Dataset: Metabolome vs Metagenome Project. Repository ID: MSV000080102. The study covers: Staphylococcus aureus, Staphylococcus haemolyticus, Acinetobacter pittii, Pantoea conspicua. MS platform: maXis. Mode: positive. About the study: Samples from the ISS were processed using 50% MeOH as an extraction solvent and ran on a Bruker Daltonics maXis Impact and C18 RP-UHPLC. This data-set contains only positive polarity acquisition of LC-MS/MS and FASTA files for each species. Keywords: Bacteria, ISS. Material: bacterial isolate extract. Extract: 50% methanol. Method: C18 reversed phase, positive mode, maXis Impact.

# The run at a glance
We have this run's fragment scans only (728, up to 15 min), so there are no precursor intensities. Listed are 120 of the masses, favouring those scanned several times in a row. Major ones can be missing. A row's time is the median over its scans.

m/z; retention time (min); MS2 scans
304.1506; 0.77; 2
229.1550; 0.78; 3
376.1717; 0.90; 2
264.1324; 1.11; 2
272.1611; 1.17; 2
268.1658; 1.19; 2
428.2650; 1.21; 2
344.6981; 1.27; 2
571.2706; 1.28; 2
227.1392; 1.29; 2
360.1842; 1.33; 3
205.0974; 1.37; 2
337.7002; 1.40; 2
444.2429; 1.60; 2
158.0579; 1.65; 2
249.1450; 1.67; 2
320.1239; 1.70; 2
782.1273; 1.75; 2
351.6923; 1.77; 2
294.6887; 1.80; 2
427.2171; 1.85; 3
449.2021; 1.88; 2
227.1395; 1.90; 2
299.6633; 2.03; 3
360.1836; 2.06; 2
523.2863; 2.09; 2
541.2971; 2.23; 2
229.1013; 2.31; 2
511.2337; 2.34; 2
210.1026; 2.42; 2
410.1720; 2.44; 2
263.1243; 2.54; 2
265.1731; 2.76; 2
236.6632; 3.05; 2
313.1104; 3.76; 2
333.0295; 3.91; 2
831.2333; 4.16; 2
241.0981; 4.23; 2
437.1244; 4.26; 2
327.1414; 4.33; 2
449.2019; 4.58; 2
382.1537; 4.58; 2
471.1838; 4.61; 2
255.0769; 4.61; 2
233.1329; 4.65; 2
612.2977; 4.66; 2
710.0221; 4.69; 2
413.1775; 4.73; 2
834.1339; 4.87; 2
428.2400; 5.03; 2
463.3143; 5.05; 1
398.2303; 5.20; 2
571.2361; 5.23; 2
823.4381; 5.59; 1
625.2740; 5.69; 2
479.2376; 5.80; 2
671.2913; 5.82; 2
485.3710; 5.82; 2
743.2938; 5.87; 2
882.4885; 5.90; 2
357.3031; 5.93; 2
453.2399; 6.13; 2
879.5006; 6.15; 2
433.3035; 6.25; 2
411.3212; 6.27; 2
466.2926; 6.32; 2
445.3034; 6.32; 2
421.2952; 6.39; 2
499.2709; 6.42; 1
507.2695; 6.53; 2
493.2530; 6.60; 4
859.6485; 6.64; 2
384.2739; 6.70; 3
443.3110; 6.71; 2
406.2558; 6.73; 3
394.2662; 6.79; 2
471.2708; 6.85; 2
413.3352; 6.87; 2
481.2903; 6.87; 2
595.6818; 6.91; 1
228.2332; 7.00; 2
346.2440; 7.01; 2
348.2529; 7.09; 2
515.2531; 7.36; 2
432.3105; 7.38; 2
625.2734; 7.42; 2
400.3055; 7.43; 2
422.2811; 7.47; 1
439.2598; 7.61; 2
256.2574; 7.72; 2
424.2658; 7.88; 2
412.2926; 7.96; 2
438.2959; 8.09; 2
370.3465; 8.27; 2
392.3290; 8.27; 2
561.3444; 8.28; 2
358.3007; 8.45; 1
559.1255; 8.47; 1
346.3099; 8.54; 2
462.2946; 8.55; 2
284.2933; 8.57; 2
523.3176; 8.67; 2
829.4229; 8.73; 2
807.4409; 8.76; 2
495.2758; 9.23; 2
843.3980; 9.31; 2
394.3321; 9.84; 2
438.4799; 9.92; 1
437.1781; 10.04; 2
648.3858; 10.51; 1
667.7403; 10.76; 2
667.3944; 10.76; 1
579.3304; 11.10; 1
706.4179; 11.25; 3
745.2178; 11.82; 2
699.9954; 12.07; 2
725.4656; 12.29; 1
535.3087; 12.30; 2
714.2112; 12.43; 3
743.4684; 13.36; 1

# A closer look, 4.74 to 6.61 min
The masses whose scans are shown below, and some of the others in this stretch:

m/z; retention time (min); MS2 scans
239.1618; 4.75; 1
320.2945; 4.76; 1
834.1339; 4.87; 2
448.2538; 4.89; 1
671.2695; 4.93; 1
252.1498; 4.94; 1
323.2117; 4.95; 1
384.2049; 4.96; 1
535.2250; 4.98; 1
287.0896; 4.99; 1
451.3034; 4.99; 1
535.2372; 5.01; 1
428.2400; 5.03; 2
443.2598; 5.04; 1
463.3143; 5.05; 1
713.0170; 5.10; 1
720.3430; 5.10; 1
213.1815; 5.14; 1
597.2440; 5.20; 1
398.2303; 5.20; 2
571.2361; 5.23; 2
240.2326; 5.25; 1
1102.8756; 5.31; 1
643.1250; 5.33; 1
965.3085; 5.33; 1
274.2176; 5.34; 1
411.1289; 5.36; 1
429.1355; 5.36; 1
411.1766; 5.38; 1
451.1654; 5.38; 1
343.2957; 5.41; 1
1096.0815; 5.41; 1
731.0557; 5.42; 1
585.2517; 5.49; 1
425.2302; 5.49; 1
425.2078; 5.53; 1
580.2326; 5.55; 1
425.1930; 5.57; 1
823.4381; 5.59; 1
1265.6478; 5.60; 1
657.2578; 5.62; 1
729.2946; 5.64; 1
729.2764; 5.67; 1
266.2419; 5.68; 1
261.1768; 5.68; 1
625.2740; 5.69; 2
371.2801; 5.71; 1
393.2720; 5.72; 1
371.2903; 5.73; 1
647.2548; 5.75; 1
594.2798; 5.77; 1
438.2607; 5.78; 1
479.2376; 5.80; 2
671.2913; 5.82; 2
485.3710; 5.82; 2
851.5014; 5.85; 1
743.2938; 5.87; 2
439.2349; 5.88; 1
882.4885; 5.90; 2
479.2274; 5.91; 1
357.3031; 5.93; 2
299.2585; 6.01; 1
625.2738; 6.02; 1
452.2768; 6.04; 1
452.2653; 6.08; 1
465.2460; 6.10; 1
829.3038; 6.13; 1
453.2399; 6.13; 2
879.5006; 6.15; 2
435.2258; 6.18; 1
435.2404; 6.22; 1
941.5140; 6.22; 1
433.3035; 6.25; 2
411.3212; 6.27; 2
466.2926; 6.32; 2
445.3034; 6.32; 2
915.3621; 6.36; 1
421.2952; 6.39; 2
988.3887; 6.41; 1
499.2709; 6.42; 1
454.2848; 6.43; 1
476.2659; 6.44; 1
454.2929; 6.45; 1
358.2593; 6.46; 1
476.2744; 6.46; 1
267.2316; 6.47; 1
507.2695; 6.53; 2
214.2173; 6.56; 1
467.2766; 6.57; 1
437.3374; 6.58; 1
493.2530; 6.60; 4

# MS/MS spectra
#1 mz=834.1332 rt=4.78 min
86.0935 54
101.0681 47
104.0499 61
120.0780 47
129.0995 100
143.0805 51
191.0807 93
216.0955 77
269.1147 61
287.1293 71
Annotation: Fragments with one fitting formula: 143.0805 C6H11N2O2+, 104.0499 C7H6N+.

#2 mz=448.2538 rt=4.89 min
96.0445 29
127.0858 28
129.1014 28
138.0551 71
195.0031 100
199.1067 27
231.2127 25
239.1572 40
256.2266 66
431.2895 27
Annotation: Fragments with one fitting formula: 138.0551 C7H8NO2+, 96.0445 C5H6NO+.

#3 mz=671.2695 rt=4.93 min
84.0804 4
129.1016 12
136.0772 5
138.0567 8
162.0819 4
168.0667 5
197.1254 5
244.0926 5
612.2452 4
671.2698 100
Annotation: Fragments with one fitting formula: 84.0804 C5H10N+. Possible markers: 84.0804 (lysine or pipecolate immonium).

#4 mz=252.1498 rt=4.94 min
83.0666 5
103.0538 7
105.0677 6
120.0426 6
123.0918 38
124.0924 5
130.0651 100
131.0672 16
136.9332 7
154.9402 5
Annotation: Ion C16H18N3+, likely [M+H]+ of C16H17N3; structure open. Class: Indoles and derivatives.
Candidates for C16H17N3 [M+H]+, with the chance of each:
- 3-N-(1H-indol-3-ylmethyl)-3-N-methylbenzene-1,3-diamine, CN(Cc1c[nH]c2ccccc12)c1cccc(N)c1, p=0.07
- 2-N-(1H-indol-3-ylmethyl)-2-N-methylbenzene-1,2-diamine, CN(Cc1c[nH]c2ccccc12)c1ccccc1N, p=0.04
- 2-N-(1H-indol-3-ylmethyl)-4-methylbenzene-1,2-diamine, Cc1ccc(N)c(NCc2c[nH]c3ccccc23)c1, p=0.03
- not listed, p=0.86

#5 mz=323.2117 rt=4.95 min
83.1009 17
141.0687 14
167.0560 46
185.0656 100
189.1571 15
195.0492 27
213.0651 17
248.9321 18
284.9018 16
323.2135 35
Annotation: Fragments with one fitting formula: 141.0687 C11H9+.

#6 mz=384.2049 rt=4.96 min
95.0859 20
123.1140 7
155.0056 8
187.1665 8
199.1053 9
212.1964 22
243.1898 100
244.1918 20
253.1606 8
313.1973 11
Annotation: Fragments with one fitting formula: 95.0859 C7H11+.

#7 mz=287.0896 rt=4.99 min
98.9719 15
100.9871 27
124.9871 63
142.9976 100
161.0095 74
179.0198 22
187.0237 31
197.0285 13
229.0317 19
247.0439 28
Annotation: Fragments with one fitting formula: 142.9976 C5H3O5+.

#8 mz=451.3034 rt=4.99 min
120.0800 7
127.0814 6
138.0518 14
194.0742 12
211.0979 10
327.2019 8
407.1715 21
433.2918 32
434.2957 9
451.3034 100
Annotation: Neutral losses: H2O to 433.2918. Fragments with one fitting formula: 120.0800 C8H10N+. Possible markers: 120.0800 (phenylalanine immonium).

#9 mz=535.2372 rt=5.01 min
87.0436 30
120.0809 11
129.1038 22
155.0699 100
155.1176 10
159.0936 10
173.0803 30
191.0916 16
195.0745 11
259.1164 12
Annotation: Fragments with one fitting formula: 120.0809 C8H10N+, 87.0436 C4H7O2+.

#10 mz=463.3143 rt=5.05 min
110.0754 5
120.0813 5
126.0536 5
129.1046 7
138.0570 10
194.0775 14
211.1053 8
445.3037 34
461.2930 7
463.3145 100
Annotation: Neutral losses: H2O to 445.3037. Fragments with one fitting formula: 120.0813 C8H10N+.

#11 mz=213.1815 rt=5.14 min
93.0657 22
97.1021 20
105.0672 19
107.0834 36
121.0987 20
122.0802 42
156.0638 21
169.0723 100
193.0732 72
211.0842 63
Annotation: Unassigned.

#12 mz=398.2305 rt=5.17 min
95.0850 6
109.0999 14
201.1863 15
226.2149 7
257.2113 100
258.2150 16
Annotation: LPE 12:0, C17H36NO7P, [M+H]+; lysophosphatidylethanolamine by its class-specific fragments. Branching and the place of the chain on the backbone are not determined.

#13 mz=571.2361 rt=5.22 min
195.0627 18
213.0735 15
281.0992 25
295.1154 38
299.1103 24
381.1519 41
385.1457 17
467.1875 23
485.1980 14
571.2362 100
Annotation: Ion C25H40NaO13+, likely [M+Na]+ of C25H40O13; structure open. Class: Carboxylic acids and derivatives.
Candidates for C25H40O13 [M+Na]+, with the chance of each:
- COC(=O)CC(C)OC(=O)CC(C)OC(=O)CC(C)OC(=O)CC(C)OC(=O)CC(C)OC(=O)CC(C)O (in silico), p=0.18
- CCC(O)C(=O)OC(CC)C(=O)OC(CC)C(=O)OC(CC)C(=O)OC(CC)C(=O)OC(CC)C(=O)OC, p=0.04
- not listed, p=0.78

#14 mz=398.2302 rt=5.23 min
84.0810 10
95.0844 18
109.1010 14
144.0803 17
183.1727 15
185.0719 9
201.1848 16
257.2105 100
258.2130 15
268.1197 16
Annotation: lysophosphatidylethanolamine; LPE 12:0; C17H36NO7P; [M+H]+. Branching and the place of the chain on the backbone are not determined.

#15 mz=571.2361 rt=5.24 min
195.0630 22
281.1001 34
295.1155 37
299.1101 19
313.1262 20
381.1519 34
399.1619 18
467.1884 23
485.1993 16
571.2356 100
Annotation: Ion C25H40NaO13+, likely [M+Na]+ of C25H40O13; structure open. Class: Carboxylic acids and derivatives.
Candidates for C25H40O13 [M+Na]+, with the chance of each:
- COC(=O)CC(C)OC(=O)CC(C)OC(=O)CC(C)OC(=O)CC(C)OC(=O)CC(C)OC(=O)CC(C)O (in silico), p=0.08
- CCC(O)C(=O)OC(CC)C(=O)OC(CC)C(=O)OC(CC)C(=O)OC(CC)C(=O)OC(CC)C(=O)OC, p=0.05
- not listed, p=0.87

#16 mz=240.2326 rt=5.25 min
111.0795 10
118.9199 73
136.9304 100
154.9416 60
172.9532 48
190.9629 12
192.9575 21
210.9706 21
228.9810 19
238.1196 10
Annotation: Not annotated.

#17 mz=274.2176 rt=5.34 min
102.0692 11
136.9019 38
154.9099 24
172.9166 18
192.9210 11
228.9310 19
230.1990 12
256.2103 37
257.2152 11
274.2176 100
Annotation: Unknown.

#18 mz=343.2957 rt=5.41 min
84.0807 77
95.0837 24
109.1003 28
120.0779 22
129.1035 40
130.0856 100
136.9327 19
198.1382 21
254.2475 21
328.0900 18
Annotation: Ion formula C19H39N2O3+; adduct and structure open.

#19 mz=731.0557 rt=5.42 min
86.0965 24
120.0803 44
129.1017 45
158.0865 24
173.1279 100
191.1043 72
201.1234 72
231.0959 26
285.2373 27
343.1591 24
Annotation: Fragments with one fitting formula: 120.0803 C8H10N+, 86.0965 C5H12N+. Possible markers: 120.0803 (phenylalanine immonium), 86.0965 (leucine or isoleucine immonium).

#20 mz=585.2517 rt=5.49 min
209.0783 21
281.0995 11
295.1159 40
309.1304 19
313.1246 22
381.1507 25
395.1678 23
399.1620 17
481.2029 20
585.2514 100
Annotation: Ion C26H42NaO13+, likely [M+Na]+ of C26H42O13; structure open.

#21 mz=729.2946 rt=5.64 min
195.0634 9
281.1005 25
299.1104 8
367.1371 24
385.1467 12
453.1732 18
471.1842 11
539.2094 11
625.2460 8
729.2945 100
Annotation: Ion C32H50NaO17+, likely [M+Na]+ of C32H50O17; structure open. Class: Carboxylic acids and derivatives.
Candidates for C32H50O17 [M+Na]+, with the chance of each:
- CC(O)CC(=O)OC(C)CC(=O)OC(C)CC(=O)OC(C)CC(=O)OC(C)CC(=O)OC(C)CC(=O)OC(C)CC(=O)OC(C)CC(=O)O (in silico), p=0.23
- not listed, p=0.77

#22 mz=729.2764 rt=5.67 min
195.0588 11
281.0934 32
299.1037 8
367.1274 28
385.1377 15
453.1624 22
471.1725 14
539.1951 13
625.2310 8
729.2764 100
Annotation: Formula candidates: C38H41N4O11+, score 0.09.

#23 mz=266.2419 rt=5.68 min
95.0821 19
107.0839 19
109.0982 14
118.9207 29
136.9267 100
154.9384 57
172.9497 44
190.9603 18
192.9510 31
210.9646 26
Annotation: No annotation.

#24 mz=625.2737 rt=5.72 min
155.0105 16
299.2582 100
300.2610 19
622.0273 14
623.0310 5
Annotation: Ion C24H51O14P2+, likely [M+H]+ of C24H50O14P2; structure open. Class: Glycerophospholipids.
Candidates for C24H50O14P2 [M+H]+, with the chance of each:
- CCC(C)CCCCCCCCCCC(=O)OCC(O)COP(=O)(O)OCC(O)COP(=O)(O)OCC(O)CO (in silico), p=0.09
- CCCCCCCCCCCCCCC(=O)OCC(O)COP(=O)(O)OCC(O)COP(=O)(O)OCC(O)CO (in silico), p=0.05
- CC(C)CCCCCCCCCCCC(=O)OCC(O)COP(=O)(O)OCC(O)COP(=O)(O)OCC(O)CO (in silico), p=0.04
- not listed, p=0.82

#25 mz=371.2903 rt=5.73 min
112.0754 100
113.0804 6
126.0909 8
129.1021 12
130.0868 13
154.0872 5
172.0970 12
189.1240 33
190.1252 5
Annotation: Best ion formula, uncertain: C20H39N2O4+.

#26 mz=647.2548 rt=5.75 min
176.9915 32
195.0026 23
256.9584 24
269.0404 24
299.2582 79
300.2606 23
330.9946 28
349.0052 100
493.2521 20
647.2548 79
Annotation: Comes out with scan 24, and together they fit one molecule, C24H50O14P2, as [M+H]+ there and [M+Na]+ here. The ion is then C24H50NaO14P2+.
Candidates for C24H50O14P2 [M+Na]+, with the chance of each:
- CCC(C)CCCCCCCCCCC(=O)OCC(O)COP(=O)(O)OCC(O)COP(=O)(O)OCC(O)CO (in silico), p=0.07
- CCCCCCCCCCCCCCC(=O)OCC(O)COP(=O)(O)OCC(O)COP(=O)(O)OCC(O)CO (in silico), p=0.03
- not listed, p=0.90

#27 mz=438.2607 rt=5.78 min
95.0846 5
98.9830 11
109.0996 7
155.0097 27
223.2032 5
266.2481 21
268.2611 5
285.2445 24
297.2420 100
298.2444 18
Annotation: [M+H]+ of LPE 15:1, C20H40NO7P (rule-based lipid annotation). The chain is known only by its carbons and double bonds.

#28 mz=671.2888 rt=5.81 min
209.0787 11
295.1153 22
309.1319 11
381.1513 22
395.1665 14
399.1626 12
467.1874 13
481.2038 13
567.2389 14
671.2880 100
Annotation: Ion C30H48NaO15+, likely [M+Na]+ of C30H48O15; structure open. Class: Carboxylic acids and derivatives.

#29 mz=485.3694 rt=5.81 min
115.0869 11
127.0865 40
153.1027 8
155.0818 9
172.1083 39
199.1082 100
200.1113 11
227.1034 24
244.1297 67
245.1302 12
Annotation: Fragments with one fitting formula: 153.1027 C8H13N2O+, 127.0865 C6H11N2O+, 115.0869 C5H11N2O+. Formula candidates: C25H49N4O5+, score 0.53. The first would be C25H48N4O5 as [M+H]+.

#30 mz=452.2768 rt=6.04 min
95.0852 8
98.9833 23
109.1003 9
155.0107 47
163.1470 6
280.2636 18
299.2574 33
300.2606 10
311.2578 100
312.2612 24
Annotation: LPE 16:1, C21H42NO7P, [M+H]+; lysophosphatidylethanolamine by its class-specific fragments. Double-bond position and branching are not determined.

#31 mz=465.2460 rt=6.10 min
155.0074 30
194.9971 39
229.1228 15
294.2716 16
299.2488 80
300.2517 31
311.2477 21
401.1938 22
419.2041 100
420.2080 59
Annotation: Neutral losses: C2H6O to 419.2041.

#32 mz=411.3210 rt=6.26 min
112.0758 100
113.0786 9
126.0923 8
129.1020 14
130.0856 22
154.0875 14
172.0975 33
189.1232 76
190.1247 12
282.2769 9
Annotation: Best ion formula, uncertain: C23H43N2O4+. Class: Carboxylic acids and derivatives.

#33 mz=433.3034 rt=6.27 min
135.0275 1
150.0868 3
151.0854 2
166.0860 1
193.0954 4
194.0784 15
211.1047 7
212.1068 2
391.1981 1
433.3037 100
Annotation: Ion C23H42N2NaO4+, likely [M+Na]+ of C23H42N2O4; structure open.

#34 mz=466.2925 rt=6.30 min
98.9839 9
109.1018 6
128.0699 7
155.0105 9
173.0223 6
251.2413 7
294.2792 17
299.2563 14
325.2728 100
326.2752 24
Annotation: Fragments are those of a lysophosphatidylethanolamine. Mass fits LPE 17:1, C22H44NO7P, as [M+H]+. Double-bond position and branching are not determined.

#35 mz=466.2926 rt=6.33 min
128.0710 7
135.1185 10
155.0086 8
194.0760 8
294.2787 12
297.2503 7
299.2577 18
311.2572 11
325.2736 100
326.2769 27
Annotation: Fragments are those of a lysophosphatidylethanolamine. Mass fits LPE 17:1, C22H44NO7P, as [M+H]+. Double-bond position and branching are not determined.

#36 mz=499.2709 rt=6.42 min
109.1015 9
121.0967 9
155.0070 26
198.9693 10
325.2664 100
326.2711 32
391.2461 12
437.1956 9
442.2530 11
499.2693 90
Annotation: Fragments with one fitting formula: 121.0967 C4H13N2O2+, 109.1015 C8H13+.

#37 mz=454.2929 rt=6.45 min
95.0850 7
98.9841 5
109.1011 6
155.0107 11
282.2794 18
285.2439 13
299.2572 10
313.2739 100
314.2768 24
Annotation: [M+H]+ of LPE 16:0, C21H44NO7P (rule-based lipid annotation).

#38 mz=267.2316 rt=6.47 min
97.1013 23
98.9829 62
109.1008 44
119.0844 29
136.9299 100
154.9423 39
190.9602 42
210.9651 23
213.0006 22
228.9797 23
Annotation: Best ion formula, uncertain: C17H31O2+. Some main peaks are unassigned, so the spectrum may be mixed.

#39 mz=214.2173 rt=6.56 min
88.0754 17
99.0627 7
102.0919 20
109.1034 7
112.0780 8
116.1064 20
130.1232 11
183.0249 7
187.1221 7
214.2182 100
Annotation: Fragments with one fitting formula: 130.1232 C7H16NO+, 102.0919 C5H12NO+, 88.0754 C4H10NO+. Formula candidates: C13H28NO+, score 0.38.

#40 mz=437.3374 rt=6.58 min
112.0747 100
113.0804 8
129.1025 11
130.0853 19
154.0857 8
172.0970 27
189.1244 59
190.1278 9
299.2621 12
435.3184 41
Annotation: Ion C25H45N2O4+, likely [M+H]+ of C25H44N2O4; structure open.

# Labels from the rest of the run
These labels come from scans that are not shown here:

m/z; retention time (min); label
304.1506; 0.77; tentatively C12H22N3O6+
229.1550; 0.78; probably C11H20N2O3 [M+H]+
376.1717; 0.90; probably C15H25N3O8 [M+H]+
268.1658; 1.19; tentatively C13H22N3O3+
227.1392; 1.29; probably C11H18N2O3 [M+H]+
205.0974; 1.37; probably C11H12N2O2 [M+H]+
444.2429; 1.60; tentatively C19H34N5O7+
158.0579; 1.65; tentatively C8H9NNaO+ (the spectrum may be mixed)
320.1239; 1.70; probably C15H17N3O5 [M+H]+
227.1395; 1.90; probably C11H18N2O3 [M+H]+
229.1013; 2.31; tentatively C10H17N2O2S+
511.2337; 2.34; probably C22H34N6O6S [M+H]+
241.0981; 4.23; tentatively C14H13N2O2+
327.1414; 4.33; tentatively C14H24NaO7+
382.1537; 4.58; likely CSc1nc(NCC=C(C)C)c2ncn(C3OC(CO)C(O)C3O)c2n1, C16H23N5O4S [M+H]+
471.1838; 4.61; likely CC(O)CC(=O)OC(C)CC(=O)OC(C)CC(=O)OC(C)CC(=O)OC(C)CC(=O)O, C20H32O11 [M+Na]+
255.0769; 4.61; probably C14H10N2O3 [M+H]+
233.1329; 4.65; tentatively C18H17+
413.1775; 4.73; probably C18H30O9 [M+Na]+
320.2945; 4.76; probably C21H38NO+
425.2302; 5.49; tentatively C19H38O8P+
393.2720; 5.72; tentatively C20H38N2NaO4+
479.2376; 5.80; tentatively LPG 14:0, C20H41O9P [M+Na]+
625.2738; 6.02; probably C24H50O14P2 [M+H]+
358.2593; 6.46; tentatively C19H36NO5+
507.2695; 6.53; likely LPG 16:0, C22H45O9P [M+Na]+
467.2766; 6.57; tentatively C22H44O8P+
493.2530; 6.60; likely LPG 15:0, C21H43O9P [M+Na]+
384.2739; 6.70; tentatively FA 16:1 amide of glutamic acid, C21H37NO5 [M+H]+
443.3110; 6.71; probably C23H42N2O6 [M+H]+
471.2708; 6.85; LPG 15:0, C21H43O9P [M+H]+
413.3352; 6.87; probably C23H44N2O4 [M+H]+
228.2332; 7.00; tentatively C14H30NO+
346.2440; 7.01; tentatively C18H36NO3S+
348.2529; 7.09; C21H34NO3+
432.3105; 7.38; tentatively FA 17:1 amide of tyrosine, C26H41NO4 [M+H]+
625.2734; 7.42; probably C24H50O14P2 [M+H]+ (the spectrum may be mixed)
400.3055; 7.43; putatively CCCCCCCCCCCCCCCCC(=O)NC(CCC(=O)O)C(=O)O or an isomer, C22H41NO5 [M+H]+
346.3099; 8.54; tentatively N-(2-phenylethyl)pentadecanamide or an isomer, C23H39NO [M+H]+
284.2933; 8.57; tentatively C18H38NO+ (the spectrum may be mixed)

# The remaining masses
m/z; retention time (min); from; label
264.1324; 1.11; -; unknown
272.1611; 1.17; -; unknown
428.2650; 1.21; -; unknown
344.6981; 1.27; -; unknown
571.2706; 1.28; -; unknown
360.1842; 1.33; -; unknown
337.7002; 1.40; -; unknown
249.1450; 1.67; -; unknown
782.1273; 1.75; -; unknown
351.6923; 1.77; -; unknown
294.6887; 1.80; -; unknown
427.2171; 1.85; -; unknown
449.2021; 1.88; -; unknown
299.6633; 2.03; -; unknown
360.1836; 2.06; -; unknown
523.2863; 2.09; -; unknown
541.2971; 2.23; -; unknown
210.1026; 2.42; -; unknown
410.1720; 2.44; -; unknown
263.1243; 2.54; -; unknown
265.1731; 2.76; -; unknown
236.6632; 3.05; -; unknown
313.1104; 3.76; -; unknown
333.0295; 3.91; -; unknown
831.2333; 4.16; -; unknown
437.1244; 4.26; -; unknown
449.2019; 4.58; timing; probably [M+H]+ of the molecule that gives 471.1838 (C20H32O11)
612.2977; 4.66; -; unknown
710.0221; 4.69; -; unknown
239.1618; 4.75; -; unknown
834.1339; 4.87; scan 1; unknown
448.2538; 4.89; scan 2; unknown
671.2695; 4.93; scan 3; unknown
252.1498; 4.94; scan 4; probably C16H17N3 [M+H]+
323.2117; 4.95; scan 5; unknown
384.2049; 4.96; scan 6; unknown
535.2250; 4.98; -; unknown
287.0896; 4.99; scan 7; unknown
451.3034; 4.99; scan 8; unknown
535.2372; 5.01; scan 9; unknown
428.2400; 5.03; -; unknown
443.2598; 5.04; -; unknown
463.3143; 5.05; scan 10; unknown
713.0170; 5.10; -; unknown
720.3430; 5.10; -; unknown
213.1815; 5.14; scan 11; unknown
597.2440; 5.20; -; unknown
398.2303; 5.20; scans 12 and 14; LPE 12:0, C17H36NO7P [M+H]+
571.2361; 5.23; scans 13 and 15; probably C25H40O13 [M+Na]+
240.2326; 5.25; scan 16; unknown
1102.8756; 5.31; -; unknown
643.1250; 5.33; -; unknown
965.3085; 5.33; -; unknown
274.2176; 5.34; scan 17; unknown
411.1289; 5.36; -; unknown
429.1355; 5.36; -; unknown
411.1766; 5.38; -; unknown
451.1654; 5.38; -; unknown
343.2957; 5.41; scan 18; probably C19H39N2O3+
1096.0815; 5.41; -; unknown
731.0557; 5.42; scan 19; unknown
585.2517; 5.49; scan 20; probably C26H42O13 [M+Na]+
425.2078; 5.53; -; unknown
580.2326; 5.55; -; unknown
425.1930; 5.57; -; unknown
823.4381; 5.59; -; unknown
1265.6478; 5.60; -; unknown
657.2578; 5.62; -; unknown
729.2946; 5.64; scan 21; probably C32H50O17 [M+Na]+
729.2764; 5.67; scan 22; unknown
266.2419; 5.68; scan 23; unknown
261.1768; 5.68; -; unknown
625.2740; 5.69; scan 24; probably C24H50O14P2 [M+H]+
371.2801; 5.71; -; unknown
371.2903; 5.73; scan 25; tentatively C20H39N2O4+
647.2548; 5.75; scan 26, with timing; probably [M+Na]+ of the molecule that gives 625.2740 (C24H50O14P2)
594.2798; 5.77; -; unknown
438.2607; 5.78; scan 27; LPE 15:1, C20H40NO7P [M+H]+
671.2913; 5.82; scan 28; probably C30H48O15 [M+Na]+
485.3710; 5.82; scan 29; unknown
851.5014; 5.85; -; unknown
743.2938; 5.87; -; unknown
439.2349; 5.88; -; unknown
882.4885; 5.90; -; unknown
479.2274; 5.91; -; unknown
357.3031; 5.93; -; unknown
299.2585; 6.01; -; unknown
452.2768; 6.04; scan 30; LPE 16:1, C21H42NO7P [M+H]+
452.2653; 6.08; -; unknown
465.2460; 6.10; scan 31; unknown
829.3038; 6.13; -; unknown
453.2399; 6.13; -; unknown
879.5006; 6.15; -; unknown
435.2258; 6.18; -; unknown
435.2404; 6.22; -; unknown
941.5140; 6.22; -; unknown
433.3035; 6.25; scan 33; probably C23H42N2O4 [M+Na]+
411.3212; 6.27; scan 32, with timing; probably [M+H]+ of the molecule that gives 433.3035 (C23H42N2O4)
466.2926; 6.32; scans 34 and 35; LPE 17:1, C22H44NO7P [M+H]+
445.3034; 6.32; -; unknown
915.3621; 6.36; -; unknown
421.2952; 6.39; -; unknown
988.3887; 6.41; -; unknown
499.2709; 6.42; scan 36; unknown
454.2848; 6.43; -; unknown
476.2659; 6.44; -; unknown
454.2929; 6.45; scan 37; LPE 16:0, C21H44NO7P [M+H]+
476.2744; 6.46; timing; probably [M+Na]+ of the molecule that gives 454.2929 (LPE 16:0)
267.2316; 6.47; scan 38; tentatively C17H31O2+ (the spectrum may be mixed)
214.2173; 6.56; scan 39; unknown
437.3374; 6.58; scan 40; probably C25H44N2O4 [M+H]+
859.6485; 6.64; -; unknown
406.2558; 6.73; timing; probably [M+Na]+ of the molecule that gives 384.2739 (tentatively FA 16:1 amide of glutamic acid)
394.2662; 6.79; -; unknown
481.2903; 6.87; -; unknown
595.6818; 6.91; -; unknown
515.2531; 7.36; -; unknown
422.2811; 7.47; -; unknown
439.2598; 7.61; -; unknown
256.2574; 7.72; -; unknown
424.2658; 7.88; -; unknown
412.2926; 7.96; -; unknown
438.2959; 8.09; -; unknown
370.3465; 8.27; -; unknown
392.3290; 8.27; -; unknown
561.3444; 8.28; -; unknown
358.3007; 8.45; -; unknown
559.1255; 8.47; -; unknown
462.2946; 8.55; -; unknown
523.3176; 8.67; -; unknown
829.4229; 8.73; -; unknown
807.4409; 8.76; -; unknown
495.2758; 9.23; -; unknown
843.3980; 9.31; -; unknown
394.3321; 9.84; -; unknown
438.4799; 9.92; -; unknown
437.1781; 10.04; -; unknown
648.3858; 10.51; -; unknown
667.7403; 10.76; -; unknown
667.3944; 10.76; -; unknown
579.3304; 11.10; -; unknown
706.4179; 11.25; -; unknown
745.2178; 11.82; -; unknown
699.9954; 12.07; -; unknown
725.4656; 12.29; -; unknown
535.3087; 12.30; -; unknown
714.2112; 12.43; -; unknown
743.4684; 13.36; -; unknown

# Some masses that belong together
- At 4.61 min, 2 masses probably come from one molecule, likely CC(O)CC(=O)OC(C)CC(=O)OC(C)CC(=O)OC(C)CC(=O)OC(C)CC(=O)O (C20H32O11): 471.1838 [M+Na]+ and 449.2019 [M+H]+.
- At 5.69 min, 2 masses probably come from one molecule, C24H50O14P2: 625.2740 [M+H]+ and 647.2548 [M+Na]+.
- At 6.25 min, 2 masses probably come from one molecule, C23H42N2O4: 433.3035 [M+Na]+ and 411.3212 [M+H]+.
- At 6.45 min, 2 masses probably come from one molecule, LPE 16:0 (C21H44NO7P): 454.2929 [M+H]+ and 476.2744 [M+Na]+.
- At 6.70 min, 2 masses probably come from one molecule, tentatively FA 16:1 amide of glutamic acid (C21H37NO5): 384.2739 [M+H]+ and 406.2558 [M+Na]+.